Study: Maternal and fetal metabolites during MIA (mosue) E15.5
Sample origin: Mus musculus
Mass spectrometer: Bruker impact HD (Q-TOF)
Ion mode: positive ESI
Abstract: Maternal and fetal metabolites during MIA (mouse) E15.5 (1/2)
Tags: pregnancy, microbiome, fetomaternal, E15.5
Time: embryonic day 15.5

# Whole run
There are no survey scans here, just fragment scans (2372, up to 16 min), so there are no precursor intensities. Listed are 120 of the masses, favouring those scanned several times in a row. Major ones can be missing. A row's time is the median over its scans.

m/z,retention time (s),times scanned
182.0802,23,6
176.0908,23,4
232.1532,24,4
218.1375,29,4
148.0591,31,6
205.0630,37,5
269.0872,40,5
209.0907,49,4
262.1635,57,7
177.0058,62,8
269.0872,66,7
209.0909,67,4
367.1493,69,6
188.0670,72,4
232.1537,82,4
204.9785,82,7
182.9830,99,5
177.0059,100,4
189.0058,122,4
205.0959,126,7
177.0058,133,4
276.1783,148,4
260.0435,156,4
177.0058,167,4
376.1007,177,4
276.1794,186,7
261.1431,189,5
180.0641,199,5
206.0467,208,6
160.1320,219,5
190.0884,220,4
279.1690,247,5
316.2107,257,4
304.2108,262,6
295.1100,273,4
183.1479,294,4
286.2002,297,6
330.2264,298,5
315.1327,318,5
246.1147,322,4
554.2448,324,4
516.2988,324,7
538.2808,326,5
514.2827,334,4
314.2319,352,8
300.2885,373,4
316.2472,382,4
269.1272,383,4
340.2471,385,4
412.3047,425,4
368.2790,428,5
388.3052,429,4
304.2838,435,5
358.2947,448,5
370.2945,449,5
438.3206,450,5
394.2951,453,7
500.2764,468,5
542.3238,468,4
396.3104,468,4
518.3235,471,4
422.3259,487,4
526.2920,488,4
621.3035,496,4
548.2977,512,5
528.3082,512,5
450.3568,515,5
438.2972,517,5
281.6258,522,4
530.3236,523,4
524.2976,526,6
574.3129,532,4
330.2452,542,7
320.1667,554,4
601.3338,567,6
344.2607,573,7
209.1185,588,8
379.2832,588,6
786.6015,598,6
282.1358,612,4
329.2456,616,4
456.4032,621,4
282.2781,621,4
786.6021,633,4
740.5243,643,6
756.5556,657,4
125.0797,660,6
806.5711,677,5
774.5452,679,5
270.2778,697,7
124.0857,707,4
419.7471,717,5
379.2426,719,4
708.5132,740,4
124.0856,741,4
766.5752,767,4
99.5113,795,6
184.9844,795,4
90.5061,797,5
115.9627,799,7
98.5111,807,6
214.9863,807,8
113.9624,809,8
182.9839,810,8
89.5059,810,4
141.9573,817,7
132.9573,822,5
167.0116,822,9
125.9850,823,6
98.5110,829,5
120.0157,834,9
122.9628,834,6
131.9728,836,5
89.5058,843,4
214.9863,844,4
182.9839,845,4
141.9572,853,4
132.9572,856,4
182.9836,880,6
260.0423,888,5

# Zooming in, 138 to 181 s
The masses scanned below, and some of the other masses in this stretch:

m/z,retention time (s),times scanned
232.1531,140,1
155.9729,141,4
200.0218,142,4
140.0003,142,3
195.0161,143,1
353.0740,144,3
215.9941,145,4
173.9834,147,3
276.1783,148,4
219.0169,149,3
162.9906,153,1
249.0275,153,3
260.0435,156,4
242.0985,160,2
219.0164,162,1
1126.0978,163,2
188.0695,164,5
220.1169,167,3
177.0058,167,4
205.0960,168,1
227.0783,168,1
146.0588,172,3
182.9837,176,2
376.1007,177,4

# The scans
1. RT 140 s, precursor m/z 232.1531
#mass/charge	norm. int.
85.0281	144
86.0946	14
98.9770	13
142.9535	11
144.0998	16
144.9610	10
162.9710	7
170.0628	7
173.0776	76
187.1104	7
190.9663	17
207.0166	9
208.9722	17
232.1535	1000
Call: Fragments are those of a acylcarnitine. Mass fits CAR 4:0, C11H21NO4, as [M+H]+. Branching and the place of the chain on the backbone are not determined.
Assigned peaks:
232.1535 C11H22NO4+ (precursor)
144.0998 C7H14NO2+
86.0946 C5H12N+
85.0281 C4H5O2+

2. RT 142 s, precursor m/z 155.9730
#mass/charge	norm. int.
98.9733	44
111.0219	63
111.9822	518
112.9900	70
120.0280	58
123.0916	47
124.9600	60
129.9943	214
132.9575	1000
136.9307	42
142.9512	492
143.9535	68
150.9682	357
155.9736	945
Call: Reads as inorganic or metal-containing ion. Confidence 0.80.

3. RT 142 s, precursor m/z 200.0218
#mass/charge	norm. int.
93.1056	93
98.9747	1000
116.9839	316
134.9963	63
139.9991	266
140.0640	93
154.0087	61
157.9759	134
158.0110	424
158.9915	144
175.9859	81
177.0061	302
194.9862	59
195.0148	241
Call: Reads as calcium adduct ion (CaC6H10NO4+). Confidence 0.97.

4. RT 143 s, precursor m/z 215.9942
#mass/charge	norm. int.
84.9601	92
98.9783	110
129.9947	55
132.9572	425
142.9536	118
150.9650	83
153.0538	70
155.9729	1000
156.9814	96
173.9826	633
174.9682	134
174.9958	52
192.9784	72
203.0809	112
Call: Reads as inorganic or metal-containing ion. Confidence 0.80.

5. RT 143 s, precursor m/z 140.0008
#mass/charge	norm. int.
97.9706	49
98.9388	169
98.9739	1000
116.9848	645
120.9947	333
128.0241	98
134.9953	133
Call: Reads as inorganic or metal-containing ion. Confidence 0.80.

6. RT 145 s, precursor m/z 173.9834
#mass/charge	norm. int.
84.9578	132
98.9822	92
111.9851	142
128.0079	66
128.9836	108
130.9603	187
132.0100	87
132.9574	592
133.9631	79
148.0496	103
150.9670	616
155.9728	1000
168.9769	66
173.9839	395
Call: Reads as inorganic or metal-containing ion. Confidence 0.80.

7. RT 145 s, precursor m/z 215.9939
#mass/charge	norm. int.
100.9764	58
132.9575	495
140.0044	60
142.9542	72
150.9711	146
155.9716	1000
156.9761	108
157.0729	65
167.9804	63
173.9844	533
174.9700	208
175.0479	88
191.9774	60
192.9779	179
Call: Reads as inorganic or metal-containing ion. Confidence 0.80.

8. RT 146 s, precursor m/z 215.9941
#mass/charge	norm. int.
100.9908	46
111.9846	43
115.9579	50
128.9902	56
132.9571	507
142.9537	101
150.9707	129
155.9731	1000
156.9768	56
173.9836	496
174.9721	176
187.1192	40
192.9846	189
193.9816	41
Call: Reads as inorganic or metal-containing ion. Confidence 0.80.

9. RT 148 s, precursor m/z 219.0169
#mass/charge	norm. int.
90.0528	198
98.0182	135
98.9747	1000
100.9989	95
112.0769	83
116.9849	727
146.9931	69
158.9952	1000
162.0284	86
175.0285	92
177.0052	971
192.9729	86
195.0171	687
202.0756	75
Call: Reads as metal adduct ion. Confidence 0.79.

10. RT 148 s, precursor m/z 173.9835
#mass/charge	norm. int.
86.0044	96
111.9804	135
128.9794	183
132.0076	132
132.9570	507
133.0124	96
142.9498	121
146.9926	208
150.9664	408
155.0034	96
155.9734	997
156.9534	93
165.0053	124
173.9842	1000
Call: Reads as inorganic or metal-containing ion. Confidence 0.80.

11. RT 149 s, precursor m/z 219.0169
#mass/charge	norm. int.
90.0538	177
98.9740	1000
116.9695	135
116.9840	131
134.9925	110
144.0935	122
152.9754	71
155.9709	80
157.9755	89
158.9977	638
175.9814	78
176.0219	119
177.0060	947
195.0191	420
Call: Reads as metal adduct ion. Confidence 0.79.

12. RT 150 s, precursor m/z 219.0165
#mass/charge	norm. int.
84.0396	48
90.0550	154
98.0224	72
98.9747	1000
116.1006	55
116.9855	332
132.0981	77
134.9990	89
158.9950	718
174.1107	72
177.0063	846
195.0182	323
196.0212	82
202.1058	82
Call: Reads as metal adduct ion. Confidence 0.79.

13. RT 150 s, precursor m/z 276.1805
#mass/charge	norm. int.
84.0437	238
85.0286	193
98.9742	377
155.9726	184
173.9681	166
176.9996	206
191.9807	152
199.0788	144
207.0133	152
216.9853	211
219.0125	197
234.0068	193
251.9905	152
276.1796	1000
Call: By mass alone: 85.0286 C4H5O2+, 84.0437 C4H6NO+. Often a marker: 84.0437 (glutamate or glutamine fragment); isomers are possible.

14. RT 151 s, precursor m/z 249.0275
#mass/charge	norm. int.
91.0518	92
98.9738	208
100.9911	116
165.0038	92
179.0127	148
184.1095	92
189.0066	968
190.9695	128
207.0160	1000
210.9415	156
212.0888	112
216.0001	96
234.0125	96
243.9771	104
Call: Precursor loses C2H2O to 207.0160, C2H4O2 to 189.0066.

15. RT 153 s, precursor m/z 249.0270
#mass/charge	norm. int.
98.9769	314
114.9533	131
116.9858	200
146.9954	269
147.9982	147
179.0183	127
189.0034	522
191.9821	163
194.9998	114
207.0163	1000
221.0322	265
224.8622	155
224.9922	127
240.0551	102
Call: Precursor loses CO to 221.0322, C2H2O to 207.0163, C5H8O4 to 116.9858.

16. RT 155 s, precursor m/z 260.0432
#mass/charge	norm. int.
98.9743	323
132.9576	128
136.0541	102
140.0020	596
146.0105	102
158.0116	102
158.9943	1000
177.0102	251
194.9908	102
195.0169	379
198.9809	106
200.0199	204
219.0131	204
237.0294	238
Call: Reads as calcium adduct ion (CaC8H14NO6+). Confidence 0.95.

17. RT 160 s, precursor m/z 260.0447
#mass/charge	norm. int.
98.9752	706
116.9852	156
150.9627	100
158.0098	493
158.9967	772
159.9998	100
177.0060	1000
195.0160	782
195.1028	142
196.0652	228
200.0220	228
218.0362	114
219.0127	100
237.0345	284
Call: Reads as calcium adduct ion (CaC8H14NO6+). Confidence 0.95.

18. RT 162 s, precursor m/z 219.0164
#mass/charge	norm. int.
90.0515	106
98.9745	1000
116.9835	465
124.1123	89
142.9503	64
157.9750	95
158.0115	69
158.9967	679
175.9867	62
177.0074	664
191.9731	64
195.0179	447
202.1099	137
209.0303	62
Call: Reads as metal adduct ion. Confidence 0.79.

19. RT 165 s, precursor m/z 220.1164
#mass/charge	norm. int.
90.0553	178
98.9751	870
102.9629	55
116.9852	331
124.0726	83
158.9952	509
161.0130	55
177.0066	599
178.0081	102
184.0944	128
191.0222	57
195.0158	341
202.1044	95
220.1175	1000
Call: The ion is C9H18NO5+. Some main peaks are unassigned, so the spectrum may be mixed.

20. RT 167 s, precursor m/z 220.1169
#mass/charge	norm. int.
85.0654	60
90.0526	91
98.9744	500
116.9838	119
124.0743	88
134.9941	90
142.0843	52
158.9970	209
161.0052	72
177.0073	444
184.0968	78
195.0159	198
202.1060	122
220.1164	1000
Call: The ion is C9H18NO5+. Some main peaks are unassigned, so the spectrum may be mixed.

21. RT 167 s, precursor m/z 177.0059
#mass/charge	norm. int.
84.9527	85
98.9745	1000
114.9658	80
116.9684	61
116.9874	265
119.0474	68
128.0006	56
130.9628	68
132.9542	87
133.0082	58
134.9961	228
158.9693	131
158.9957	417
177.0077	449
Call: Reads as inorganic or metal-containing ion. Confidence 0.80.

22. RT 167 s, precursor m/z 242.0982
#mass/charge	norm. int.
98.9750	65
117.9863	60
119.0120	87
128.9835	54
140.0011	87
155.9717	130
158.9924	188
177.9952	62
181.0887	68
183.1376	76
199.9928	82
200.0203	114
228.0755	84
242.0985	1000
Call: The ion is C9H17NNaO5+. Another ion of the same compound would help confirm this.

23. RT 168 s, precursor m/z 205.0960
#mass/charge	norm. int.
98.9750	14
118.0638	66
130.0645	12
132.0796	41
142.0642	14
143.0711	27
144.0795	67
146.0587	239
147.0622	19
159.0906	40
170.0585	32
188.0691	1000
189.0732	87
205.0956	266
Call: Level 2: Tryptophan | C11H12N2O2 | [M+H]+ | NC(Cc1c[nH]c2ccccc12)C(=O)O The spectrum does not separate it from O=C(O)CNCc1c[nH]c2ccccc12. Class: Organoheterocyclic compounds / Indoles and derivatives.
Assigned peaks:
205.0956 C11H13N2O2+ (precursor)
188.0691 C11H10NO2+
170.0585 C11H8NO+
159.0906 C10H11N2+
146.0587 C9H8NO+
144.0795 C10H10N+
132.0796 C9H10N+
118.0638 C8H8N+

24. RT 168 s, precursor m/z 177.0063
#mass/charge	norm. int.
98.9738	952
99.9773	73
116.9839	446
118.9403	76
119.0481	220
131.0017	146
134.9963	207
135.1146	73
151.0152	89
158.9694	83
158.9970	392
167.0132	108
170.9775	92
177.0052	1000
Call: Reads as inorganic or metal-containing ion. Confidence 0.80.

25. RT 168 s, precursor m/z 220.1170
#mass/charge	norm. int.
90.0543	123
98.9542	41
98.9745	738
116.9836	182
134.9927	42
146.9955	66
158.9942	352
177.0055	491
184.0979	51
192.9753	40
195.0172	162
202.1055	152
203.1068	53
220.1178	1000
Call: The ion is C9H18NO5+. Some main peaks are unassigned, so the spectrum may be mixed.

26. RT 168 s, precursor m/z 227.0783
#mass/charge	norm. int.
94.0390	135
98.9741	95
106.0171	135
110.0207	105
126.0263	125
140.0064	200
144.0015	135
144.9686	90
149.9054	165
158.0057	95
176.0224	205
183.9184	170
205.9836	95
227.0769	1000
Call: Comes out with scan 23, and the two masses fit one molecule, C11H12N2O2, as [M+H]+ there and [M+Na]+ here. That would make the ion C11H12N2NaO2+.

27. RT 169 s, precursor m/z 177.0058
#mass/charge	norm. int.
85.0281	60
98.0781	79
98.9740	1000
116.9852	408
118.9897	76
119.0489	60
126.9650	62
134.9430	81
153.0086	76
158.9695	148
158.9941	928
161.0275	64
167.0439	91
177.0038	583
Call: Reads as inorganic or metal-containing ion. Confidence 0.80.

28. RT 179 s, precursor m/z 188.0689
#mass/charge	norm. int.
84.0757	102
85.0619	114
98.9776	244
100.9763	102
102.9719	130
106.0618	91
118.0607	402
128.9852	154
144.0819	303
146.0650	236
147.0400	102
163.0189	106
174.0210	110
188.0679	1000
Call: Elutes with scan 23, and the two masses fit one molecule, C11H12N2O2, as [M+H]+ there and [M+H-NH3]+ here. The ion is then C11H10NO2+.

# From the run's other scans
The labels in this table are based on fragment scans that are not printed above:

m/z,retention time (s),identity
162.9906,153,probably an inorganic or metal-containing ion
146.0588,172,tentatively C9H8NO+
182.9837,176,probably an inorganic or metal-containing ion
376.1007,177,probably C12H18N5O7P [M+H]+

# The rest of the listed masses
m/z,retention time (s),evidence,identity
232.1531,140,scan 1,"CAR 4:0, C11H21NO4 [M+H]+"
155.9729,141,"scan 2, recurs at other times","probably an inorganic or metal-containing ion (perhaps background, or a peak's tail)"
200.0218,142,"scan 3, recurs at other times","probably a calcium adduct ion (perhaps background, or a peak's tail)"
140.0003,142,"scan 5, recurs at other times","probably an inorganic or metal-containing ion (perhaps background, or a peak's tail)"
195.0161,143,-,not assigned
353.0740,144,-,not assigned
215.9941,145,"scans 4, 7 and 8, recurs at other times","probably an inorganic or metal-containing ion (perhaps background, or a peak's tail)"
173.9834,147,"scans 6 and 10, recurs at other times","probably an inorganic or metal-containing ion (perhaps background, or a peak's tail)"
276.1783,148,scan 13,not assigned
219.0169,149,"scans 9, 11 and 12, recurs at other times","probably a metal adduct ion (perhaps background, or a peak's tail)"
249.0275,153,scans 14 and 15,not assigned
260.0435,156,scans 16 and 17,probably a calcium adduct ion
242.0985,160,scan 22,probably C9H17NNaO5+
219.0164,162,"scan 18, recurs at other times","probably a metal adduct ion (perhaps background, or a peak's tail)"
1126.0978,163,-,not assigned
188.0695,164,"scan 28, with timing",probably [M+H-NH3]+ of the molecule that gives 205.0960 (putatively Tryptophan or an isomer)
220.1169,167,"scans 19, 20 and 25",probably C9H18NO5+ (the spectrum may be mixed)
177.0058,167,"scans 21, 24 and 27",probably an inorganic or metal-containing ion
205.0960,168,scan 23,"putatively Tryptophan or an isomer, C11H12N2O2 [M+H]+"
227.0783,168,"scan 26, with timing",probably [M+Na]+ of the molecule that gives 205.0960 (putatively Tryptophan or an isomer)

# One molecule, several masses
- At 168 s, 3 masses probably come from one molecule, putatively Tryptophan or an isomer (C11H12N2O2): 205.0960 [M+H]+, 227.0783 [M+Na]+ and 188.0695 [M+H-NH3]+.